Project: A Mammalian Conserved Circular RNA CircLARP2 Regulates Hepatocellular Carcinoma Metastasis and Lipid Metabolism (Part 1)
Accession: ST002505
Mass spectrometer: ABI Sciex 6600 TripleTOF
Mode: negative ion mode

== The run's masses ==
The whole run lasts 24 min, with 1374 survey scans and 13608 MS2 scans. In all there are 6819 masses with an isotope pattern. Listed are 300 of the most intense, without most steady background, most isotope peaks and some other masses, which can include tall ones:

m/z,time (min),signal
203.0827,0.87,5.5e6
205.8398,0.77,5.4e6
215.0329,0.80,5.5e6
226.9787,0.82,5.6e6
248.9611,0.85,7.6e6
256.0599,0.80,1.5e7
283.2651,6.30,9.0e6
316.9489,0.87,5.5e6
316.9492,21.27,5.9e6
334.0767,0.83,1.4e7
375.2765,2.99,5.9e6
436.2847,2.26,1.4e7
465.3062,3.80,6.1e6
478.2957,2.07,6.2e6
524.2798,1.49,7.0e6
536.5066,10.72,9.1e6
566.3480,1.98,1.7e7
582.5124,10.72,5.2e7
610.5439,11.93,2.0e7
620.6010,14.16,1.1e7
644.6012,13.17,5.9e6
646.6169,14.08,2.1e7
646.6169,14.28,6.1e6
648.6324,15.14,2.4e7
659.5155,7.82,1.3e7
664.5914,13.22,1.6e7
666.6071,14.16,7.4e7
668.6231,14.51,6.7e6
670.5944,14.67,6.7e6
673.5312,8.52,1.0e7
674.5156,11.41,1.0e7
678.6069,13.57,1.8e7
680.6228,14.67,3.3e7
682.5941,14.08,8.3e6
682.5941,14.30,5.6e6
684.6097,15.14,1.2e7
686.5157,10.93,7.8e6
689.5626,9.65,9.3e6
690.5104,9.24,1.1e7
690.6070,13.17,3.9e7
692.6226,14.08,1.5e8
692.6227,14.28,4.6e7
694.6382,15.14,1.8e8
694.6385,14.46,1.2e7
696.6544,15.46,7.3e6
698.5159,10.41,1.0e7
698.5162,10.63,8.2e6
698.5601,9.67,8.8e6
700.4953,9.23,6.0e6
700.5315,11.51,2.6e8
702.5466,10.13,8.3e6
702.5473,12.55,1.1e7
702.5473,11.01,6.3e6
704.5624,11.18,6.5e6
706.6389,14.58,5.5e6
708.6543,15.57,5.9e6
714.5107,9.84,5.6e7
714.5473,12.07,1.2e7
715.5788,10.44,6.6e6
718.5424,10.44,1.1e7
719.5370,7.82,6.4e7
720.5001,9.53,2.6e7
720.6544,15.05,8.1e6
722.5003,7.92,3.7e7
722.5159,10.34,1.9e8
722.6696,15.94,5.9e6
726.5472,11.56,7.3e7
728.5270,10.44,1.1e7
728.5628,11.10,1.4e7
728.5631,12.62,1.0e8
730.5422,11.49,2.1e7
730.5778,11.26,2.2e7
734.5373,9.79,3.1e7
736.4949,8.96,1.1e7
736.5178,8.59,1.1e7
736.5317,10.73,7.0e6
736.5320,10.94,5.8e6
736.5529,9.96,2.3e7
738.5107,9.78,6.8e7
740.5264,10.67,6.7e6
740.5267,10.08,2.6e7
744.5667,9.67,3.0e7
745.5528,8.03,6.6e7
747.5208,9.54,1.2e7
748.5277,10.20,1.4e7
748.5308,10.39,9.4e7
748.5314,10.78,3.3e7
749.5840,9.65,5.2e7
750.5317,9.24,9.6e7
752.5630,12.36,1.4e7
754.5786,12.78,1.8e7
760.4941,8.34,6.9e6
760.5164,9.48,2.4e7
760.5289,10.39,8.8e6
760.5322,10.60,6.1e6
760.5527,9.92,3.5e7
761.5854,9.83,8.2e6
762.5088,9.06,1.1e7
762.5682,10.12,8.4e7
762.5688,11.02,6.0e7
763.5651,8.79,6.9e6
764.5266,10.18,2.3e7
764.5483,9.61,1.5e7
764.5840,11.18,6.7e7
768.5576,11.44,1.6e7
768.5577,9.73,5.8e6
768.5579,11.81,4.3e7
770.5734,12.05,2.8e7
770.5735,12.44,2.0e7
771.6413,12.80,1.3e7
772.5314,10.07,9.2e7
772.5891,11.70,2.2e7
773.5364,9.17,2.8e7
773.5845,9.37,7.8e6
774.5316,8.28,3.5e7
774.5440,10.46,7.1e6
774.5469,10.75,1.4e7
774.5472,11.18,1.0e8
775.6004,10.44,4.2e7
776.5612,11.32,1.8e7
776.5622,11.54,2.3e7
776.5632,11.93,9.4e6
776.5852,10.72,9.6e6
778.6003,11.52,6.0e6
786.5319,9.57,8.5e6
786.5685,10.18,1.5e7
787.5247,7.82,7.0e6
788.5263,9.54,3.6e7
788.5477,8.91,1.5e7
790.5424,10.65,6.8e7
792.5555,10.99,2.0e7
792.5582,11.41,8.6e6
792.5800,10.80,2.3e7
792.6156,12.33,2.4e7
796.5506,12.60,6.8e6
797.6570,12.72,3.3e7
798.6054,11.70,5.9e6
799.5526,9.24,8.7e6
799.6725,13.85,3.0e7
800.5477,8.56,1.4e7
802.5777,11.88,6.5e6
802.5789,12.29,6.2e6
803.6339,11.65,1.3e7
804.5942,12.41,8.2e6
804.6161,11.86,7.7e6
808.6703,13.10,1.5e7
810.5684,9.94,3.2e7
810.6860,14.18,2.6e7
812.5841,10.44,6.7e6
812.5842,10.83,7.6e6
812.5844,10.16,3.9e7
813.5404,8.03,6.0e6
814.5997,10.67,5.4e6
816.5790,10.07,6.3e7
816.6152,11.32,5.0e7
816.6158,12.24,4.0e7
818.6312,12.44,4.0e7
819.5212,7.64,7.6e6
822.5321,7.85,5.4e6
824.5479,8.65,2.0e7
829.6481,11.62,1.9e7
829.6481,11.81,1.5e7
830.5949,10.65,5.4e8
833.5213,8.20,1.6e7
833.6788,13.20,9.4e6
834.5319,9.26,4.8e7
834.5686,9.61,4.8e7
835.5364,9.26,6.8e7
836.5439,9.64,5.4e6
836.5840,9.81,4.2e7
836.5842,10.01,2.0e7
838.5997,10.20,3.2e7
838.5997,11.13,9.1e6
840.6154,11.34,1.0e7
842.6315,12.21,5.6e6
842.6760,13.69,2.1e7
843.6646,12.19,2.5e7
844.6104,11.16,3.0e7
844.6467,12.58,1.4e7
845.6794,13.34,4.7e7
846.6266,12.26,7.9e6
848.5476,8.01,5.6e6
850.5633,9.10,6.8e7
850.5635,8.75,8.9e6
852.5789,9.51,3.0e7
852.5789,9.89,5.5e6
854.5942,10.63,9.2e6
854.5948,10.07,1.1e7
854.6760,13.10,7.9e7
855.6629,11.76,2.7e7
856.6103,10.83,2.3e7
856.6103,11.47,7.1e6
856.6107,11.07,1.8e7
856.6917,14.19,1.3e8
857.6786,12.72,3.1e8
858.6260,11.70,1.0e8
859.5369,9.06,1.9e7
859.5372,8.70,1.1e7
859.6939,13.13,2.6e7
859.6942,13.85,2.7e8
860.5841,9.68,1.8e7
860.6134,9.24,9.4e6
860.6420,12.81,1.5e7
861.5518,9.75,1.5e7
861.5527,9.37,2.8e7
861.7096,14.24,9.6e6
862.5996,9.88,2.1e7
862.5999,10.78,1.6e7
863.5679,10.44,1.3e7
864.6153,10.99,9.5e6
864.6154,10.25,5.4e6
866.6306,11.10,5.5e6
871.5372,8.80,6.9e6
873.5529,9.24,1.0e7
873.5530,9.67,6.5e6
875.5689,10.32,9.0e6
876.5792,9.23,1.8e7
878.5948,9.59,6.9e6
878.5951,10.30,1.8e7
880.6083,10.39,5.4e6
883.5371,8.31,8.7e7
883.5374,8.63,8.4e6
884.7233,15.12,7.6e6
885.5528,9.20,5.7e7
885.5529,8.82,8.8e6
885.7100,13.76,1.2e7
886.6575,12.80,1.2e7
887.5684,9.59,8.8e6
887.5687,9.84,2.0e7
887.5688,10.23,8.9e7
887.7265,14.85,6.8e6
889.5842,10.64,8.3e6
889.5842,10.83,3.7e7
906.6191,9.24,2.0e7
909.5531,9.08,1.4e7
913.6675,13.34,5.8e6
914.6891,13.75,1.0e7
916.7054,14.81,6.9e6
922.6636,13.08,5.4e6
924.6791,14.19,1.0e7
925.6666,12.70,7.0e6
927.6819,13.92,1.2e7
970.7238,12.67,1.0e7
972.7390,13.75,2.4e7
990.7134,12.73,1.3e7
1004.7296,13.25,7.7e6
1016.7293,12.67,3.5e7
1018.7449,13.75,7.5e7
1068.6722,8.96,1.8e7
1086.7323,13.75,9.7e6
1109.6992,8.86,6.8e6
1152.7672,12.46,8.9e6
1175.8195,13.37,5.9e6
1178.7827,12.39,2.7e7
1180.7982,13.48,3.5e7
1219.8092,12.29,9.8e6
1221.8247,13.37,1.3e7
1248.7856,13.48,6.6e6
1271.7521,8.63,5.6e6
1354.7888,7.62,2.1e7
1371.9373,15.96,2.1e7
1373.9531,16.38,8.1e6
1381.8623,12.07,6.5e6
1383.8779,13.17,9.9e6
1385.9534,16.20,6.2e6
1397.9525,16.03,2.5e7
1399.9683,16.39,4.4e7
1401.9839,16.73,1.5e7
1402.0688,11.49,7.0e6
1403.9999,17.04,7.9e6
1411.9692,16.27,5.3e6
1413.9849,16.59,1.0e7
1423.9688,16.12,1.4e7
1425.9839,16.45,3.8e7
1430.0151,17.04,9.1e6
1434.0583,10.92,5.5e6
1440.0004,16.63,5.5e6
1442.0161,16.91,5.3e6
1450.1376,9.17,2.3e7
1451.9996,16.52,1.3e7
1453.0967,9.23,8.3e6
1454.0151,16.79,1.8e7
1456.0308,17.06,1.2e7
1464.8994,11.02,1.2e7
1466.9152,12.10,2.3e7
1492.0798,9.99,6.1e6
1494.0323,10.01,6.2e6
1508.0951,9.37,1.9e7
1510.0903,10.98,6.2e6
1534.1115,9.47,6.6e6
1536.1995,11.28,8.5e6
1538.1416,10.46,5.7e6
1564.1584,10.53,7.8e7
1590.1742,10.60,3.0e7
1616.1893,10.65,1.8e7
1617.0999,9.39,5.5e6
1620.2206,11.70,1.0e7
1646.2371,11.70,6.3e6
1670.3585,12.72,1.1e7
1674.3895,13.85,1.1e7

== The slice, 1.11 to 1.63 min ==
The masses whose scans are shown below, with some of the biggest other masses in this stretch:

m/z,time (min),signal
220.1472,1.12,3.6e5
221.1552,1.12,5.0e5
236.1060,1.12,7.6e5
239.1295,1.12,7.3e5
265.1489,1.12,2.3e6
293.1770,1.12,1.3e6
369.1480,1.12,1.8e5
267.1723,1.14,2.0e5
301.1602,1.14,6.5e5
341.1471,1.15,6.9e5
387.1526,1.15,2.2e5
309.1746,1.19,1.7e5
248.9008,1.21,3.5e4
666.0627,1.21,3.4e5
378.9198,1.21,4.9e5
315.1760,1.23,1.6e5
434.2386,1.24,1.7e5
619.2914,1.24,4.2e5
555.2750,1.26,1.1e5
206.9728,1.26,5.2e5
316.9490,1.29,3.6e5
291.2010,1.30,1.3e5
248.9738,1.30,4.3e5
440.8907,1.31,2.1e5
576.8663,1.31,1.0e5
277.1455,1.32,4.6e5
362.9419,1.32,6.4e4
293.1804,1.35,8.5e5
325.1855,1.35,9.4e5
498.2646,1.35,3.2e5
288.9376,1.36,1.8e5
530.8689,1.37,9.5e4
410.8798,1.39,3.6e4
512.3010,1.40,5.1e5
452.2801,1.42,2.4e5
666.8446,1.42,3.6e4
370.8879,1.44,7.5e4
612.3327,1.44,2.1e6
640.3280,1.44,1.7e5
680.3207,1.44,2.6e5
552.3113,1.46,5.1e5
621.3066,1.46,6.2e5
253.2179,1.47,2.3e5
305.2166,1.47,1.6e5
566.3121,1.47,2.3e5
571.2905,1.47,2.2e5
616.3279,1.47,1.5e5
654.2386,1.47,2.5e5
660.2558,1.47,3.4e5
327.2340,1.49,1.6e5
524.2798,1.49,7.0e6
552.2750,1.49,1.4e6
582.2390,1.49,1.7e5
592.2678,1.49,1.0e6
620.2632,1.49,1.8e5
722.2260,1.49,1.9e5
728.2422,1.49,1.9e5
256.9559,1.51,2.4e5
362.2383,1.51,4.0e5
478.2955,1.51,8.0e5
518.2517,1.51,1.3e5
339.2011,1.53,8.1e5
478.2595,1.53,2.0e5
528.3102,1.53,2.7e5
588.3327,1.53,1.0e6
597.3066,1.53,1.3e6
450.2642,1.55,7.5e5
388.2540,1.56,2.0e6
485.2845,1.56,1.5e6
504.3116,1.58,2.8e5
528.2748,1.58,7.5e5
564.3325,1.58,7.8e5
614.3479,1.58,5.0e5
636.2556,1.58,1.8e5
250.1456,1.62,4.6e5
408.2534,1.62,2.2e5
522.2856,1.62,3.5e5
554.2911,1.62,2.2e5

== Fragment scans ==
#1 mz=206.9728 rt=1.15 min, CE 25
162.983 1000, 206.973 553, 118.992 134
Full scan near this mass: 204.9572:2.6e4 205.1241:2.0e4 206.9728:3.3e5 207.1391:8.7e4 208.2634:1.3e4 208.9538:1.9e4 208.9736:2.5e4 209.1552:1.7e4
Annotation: Likely inorganic or metal-containing ion. (p = 0.80)

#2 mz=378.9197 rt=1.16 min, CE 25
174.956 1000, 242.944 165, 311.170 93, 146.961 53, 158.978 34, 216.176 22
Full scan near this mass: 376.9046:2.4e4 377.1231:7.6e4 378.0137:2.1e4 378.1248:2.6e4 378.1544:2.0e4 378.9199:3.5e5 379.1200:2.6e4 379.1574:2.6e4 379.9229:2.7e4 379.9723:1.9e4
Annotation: Likely inorganic or metal-containing ion. (p = 0.80)

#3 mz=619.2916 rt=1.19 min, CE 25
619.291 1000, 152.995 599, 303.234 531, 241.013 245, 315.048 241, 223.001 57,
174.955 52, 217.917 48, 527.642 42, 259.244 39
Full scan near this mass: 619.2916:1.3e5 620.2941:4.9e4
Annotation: Lipid: LPI 20:4 (C29H49O12P, [M-H]-).
Assigned peaks:
- m/z 223.001 C6H8O7P-
- m/z 241.013 C6H10O8P-
- m/z 259.244 C19H31-
- m/z 303.234 C20H31O2-
- m/z 619.291 C29H48O12P- precursor

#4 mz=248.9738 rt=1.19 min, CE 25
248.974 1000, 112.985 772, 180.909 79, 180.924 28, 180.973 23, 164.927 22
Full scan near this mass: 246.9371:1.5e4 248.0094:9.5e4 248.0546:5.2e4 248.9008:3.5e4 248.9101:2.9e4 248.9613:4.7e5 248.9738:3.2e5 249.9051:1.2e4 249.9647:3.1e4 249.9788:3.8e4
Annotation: Likely inorganic or metal-containing ion. This scan alone may not settle the call. (p = 0.78) The spectrum may be mixed.

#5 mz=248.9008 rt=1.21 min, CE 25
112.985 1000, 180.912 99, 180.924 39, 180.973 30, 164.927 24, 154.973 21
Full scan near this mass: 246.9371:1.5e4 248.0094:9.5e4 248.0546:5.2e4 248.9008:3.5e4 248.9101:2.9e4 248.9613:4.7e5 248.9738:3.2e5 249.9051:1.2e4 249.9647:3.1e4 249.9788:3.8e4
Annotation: Likely inorganic or metal-containing ion. (p = 0.80) The spectrum may be mixed.

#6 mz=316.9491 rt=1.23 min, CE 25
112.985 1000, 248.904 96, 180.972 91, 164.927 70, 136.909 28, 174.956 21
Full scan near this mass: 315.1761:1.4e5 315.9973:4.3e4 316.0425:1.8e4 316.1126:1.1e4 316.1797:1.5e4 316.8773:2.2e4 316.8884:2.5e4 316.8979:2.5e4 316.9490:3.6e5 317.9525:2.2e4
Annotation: Likely inorganic or metal-containing ion. (p = 0.80)

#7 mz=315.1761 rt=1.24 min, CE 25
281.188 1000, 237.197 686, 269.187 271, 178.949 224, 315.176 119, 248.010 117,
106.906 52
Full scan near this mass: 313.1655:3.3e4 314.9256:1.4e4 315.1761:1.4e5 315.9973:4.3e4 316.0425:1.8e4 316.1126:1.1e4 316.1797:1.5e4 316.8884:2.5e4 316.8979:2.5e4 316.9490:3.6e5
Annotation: Mass differences fit H2S to 281.188. Tentative formulas, best first: C15H27N2O3S- 0.68. If right, neutral C15H28N2O3S, [M-H]-. Assuming C15H27N2O3S-: fragment formulas: 281.188 C15H25N2O3-, 269.187 C14H25N2O3-, 237.197 C14H25N2O-. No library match.

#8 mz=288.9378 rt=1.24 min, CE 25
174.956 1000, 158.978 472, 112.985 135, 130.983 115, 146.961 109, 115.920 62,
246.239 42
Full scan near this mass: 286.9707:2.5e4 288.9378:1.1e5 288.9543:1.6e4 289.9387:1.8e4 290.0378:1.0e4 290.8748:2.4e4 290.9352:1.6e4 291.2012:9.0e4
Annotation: Likely inorganic or metal-containing ion. (p = 0.80)

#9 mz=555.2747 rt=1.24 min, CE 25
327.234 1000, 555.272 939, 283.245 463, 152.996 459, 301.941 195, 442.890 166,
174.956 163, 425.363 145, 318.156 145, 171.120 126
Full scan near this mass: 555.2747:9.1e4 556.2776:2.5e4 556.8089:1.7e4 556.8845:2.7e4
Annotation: Likely the lipid LPG 22:6 (C28H45O9P, [M-H]-). This scan alone may not settle the call. (p = 0.76).
Assigned peaks:
- m/z 152.996 C3H6O5P-
- m/z 283.245 C21H31-
- m/z 327.234 C22H31O2-
- m/z 555.272 C28H44O9P- precursor

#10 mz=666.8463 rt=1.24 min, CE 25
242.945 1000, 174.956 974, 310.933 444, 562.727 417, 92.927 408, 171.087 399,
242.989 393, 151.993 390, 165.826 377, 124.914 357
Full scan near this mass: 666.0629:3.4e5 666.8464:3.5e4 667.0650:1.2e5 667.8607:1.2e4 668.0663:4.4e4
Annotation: Likely inorganic or metal-containing ion. (p = 0.65) The spectrum may be mixed.

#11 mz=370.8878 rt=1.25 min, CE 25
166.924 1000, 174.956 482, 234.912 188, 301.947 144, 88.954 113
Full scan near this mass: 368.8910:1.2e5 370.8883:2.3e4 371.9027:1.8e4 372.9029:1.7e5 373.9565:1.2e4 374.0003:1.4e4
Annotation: Likely inorganic or metal-containing ion. This scan alone may not settle the call. (p = 0.78)

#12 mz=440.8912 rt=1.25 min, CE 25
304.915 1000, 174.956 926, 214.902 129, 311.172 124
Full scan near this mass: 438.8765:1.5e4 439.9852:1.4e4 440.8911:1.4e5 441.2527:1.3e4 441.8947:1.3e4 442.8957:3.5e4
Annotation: Likely inorganic or metal-containing ion. (p = 0.80)

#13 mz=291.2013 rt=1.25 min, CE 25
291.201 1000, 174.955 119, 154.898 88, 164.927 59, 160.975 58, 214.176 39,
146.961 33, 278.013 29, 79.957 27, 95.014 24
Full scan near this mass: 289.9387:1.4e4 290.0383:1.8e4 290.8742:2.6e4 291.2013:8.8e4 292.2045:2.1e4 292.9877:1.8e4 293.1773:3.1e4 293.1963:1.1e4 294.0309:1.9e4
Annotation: Likely inorganic or metal-containing ion. (p = 0.80)

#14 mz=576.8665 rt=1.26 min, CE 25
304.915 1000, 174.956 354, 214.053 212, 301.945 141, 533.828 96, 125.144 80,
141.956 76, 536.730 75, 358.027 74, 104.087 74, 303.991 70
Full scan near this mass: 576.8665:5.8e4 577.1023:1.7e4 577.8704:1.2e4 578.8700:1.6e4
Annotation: Likely inorganic or metal-containing ion. This scan alone may not settle the call. (p = 0.78)

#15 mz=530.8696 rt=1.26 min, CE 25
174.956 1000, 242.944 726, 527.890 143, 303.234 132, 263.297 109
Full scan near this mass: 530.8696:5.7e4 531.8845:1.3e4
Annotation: Likely inorganic or metal-containing ion. (p = 0.65)

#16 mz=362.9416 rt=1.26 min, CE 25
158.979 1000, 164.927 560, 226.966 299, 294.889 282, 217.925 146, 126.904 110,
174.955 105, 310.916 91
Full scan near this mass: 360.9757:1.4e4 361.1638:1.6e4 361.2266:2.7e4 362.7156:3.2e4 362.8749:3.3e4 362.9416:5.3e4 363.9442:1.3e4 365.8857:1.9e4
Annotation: Likely inorganic or metal-containing ion. (p = 0.80) The spectrum may be mixed.

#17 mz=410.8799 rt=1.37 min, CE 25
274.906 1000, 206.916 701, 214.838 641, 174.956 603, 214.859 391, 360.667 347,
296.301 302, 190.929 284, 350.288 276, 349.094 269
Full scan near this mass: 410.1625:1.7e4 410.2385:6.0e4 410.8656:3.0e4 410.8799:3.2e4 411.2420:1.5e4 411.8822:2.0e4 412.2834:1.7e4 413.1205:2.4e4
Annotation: Likely inorganic or metal-containing ion. (p = 0.65) The spectrum may be mixed.

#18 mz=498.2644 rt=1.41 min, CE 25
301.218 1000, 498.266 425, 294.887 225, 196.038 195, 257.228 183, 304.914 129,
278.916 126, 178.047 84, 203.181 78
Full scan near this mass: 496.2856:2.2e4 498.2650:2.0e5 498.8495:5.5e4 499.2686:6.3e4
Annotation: Lipid: LPE 20:5 (C25H42NO7P, [M-H]-).
Assigned peaks:
- m/z 196.038 C5H11NO5P-
- m/z 203.181 C15H23-
- m/z 257.228 C19H29-
- m/z 301.218 C20H29O2-
- m/z 498.266 C25H41NO7P- precursor

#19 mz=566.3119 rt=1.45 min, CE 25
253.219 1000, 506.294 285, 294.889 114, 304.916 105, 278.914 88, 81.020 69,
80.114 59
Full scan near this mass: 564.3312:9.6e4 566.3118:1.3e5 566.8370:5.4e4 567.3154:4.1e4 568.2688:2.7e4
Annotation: C26H49NO10P-; most likely C25H48NO8P as [M+HCOO]-. No structure assigned. This scan alone may not settle the call. (p = 0.92).
Assigned peaks:
- m/z 253.219 C16H29O2-

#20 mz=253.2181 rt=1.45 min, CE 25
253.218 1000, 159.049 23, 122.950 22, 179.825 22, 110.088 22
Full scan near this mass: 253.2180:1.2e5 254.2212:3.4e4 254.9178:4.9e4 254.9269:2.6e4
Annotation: Tentative composition C16H29O2-.

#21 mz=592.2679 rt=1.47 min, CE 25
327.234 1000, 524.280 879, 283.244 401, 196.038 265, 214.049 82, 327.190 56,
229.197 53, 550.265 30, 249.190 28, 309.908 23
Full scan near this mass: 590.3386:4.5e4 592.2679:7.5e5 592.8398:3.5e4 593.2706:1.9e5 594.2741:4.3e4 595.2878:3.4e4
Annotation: A weak lead: LPE 22:6, C27H44NO7P, [M-H+HCOONa]-. This ion alone may not settle the call. (p = 0.61).
Assigned peaks:
- m/z 229.197 C17H25-
- m/z 283.244 C21H31-
- m/z 327.234 C22H31O2-
- m/z 524.280 C27H43NO7P- loss of CHNaO2

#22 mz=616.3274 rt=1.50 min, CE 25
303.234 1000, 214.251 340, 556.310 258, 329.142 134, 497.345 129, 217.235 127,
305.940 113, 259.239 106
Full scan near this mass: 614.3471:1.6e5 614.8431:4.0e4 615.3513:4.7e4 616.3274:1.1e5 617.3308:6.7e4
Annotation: C30H51NO10P-; most likely C29H50NO8P as [M+HCOO]-. No structure assigned. This scan alone may not settle the call. (p = 0.91).
Assigned peaks:
- m/z 303.234 C20H31O2-
- m/z 329.142 C22H19NO2-•
Ranked candidates for C29H50NO8P [M+HCOO]-:
- CCCCCC=CCC=CCC=CCC=CCCCC(=O)OC(COC=O)COP(=O)([O-])OCC[N+](C)(C)C (in silico): 10%
- CCCCCC=CCC=CCC=CCC=CCCCC(=O)OCC(COP(=O)([O-])OCC[N+](C)(C)C)OC=O (in silico): 3%
- other: 87%

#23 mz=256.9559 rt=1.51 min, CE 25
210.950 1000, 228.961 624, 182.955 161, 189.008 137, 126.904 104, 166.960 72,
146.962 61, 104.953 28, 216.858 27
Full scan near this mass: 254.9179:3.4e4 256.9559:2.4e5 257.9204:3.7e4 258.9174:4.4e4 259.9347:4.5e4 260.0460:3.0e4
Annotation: Likely inorganic or metal-containing ion. (p = 0.80)

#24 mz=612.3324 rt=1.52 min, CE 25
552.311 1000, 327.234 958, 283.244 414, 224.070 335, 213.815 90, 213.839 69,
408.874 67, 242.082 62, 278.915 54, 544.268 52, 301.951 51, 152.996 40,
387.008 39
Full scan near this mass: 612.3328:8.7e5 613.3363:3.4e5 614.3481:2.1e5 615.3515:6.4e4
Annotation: Lipid: LPC 22:6 (C30H50NO7P, [M+HCOO]-). The chain is known only by its carbons and double bonds.
Assigned peaks:
- m/z 224.070 C7H15NO5P-
- m/z 242.082 C7H17NO6P-
- m/z 283.244 C21H31-
- m/z 327.234 C22H31O2-
- m/z 552.311 C29H47NO7P- loss of C2H4O2

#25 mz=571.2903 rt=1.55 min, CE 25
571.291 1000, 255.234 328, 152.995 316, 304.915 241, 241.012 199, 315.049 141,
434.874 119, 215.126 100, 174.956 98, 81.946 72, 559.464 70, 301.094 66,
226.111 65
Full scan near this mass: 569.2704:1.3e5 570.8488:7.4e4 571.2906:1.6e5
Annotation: LPI 16:0, C25H49O12P, [M-H]-; lysophosphatidylinositol by its class-specific fragments.
Assigned peaks:
- m/z 152.995 C3H6O5P-
- m/z 241.012 C6H10O8P-
- m/z 255.234 C16H31O2-
- m/z 301.094 C13H17O8-
- m/z 315.049 C9H16O10P-
- m/z 571.291 C25H48O12P- precursor

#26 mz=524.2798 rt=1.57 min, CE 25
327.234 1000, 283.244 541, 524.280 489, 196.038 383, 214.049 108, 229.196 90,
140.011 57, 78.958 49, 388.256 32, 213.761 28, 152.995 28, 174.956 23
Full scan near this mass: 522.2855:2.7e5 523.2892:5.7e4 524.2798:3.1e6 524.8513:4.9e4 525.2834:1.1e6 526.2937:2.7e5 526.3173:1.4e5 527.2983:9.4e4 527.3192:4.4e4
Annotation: Comes out with scan 21, and together they fit one molecule, C27H44NO7P, as [M-H+HCOONa]- there and [M-H]- here. lysophosphatidylethanolamine; LPE 22:6; C27H44NO7P; [M-H]-.
Assigned peaks:
- m/z 196.038 C5H11NO5P-
- m/z 214.049 C5H13NO6P-
- m/z 229.196 C17H25-
- m/z 283.244 C21H31-
- m/z 327.234 C22H31O2-
- m/z 524.280 C27H43NO7P- precursor

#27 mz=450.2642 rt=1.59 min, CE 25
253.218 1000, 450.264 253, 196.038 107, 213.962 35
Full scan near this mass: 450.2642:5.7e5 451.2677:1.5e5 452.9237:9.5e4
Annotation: Lipid: LPE 16:1 (C21H42NO7P, [M-H]-).
Assigned peaks:
- m/z 196.038 C5H11NO5P-
- m/z 253.218 C16H29O2-
- m/z 450.264 C21H41NO7P- precursor

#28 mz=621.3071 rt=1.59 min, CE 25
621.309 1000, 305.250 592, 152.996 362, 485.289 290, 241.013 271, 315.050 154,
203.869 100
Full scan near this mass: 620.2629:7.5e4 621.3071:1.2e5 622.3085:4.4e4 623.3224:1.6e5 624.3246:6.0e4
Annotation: lysophosphatidylinositol; LPI 20:3; C29H51O12P; [M-H]-.
Assigned peaks:
- m/z 152.996 C3H6O5P-
- m/z 241.013 C6H10O8P-
- m/z 305.250 C20H33O2-
- m/z 315.050 C9H16O10P-
- m/z 621.309 C29H50O12P- precursor

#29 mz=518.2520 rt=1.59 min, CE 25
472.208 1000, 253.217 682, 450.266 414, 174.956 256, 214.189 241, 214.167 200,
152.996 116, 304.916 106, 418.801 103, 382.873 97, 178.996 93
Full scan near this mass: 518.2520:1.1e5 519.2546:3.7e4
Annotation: Elutes with scan 27, and the two masses fit one molecule, C21H42NO7P, as [M-H]- there and [M-H+HCOONa]- here. A weak lead: LPE 16:1, C21H42NO7P, [M-H+HCOONa]-. This ion alone may not settle the call. (p = 0.59).
Assigned peaks:
- m/z 253.217 C16H29O2-
- m/z 472.208 C20H36NNaO8P- loss of C2H6O

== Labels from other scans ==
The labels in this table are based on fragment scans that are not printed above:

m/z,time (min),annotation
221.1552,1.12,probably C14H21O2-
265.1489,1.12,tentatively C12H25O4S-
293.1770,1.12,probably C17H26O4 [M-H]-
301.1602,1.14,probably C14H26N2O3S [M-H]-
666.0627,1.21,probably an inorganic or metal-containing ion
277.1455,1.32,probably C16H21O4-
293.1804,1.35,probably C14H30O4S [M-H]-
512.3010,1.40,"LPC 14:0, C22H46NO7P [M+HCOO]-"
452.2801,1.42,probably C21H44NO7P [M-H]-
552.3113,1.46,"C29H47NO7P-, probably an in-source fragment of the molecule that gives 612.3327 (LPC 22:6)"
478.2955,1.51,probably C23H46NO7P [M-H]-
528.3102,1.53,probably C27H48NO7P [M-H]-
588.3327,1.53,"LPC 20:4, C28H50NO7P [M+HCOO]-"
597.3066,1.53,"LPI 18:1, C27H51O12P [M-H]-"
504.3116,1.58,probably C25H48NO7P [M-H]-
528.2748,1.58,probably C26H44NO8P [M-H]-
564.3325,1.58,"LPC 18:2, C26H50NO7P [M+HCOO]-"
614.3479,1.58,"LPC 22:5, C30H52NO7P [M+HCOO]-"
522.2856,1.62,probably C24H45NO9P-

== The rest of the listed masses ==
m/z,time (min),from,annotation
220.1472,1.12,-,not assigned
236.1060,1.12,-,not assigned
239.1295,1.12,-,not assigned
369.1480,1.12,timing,probably [M-H+HCOONa]- of the molecule that gives 301.1602 (C14H26N2O3S)
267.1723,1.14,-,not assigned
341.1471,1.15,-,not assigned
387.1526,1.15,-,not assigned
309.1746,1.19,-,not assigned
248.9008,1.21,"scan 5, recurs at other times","probably an inorganic or metal-containing ion (perhaps background, or a peak's tail)"
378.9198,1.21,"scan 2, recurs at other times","probably an inorganic or metal-containing ion (perhaps background, or a peak's tail)"
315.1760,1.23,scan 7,not assigned
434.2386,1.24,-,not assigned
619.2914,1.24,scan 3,"LPI 20:4, C29H49O12P [M-H]-"
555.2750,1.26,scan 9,"likely LPG 22:6, C28H45O9P [M-H]-"
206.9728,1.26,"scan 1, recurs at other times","probably an inorganic or metal-containing ion (perhaps background, or a peak's tail)"
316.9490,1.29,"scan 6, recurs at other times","probably an inorganic or metal-containing ion (perhaps background, or a peak's tail)"
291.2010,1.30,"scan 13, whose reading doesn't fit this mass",not assigned
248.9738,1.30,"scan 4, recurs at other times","probably an inorganic or metal-containing ion (perhaps background, or a peak's tail)"
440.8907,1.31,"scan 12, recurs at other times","probably an inorganic or metal-containing ion (perhaps background, or a peak's tail)"
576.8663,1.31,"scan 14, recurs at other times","probably an inorganic or metal-containing ion (perhaps background, or a peak's tail)"
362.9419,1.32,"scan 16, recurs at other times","probably an inorganic or metal-containing ion (perhaps background, or a peak's tail)"
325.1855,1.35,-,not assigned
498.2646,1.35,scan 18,"LPE 20:5, C25H42NO7P [M-H]-"
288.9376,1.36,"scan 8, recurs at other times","probably an inorganic or metal-containing ion (perhaps background, or a peak's tail)"
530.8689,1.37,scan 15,probably an inorganic or metal-containing ion
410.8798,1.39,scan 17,probably an inorganic or metal-containing ion
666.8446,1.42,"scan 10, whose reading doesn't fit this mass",not assigned
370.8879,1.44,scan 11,probably an inorganic or metal-containing ion
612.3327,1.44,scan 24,"LPC 22:6, C30H50NO7P [M+HCOO]-"
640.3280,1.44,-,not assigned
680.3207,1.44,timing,probably [M+HCOO+HCOONa]- of the molecule that gives 612.3327 (LPC 22:6)
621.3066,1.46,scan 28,"LPI 20:3, C29H51O12P [M-H]-"
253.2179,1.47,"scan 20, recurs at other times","tentatively C16H29O2- (perhaps background, or a peak's tail)"
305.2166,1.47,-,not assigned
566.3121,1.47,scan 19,probably C25H48NO8P [M+HCOO]-
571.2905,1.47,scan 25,"LPI 16:0, C25H49O12P [M-H]-"
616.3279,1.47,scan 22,probably C29H50NO8P [M+HCOO]-
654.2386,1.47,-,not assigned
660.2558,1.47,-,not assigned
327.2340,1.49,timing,probably an in-source fragment of the molecule that gives 524.2798 (LPE 22:6)
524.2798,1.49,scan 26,"LPE 22:6, C27H44NO7P [M-H]-"
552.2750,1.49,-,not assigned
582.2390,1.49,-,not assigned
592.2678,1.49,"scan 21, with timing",probably [M-H+HCOONa]- of the molecule that gives 524.2798 (LPE 22:6)
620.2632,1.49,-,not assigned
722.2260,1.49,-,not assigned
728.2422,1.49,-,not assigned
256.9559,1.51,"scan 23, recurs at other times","probably an inorganic or metal-containing ion (perhaps background, or a peak's tail)"
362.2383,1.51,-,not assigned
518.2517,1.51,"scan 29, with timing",probably [M-H+HCOONa]- of the molecule that gives 450.2642 (LPE 16:1)
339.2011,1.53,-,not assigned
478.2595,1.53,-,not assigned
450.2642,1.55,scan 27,"LPE 16:1, C21H42NO7P [M-H]-"
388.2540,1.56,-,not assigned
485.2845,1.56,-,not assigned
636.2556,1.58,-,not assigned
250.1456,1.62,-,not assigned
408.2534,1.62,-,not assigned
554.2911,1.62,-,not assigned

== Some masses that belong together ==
- At 1.14 min, 2 masses probably come from one molecule, C14H26N2O3S: 301.1602 [M-H]- and 369.1480 [M-H+HCOONa]-.
- At 1.44 min, 3 masses probably come from one molecule, LPC 22:6 (C30H50NO7P): 612.3327 [M+HCOO]-, 680.3207 [M+HCOO+HCOONa]- and 552.3113 fragment.
- At 1.49 min, 3 masses probably come from one molecule, LPE 22:6 (C27H44NO7P): 524.2798 [M-H]-, 592.2678 [M-H+HCOONa]- and 327.2340 fragment.
- At 1.55 min, 2 masses probably come from one molecule, LPE 16:1 (C21H42NO7P): 450.2642 [M-H]- and 518.2517 [M-H+HCOONa]-.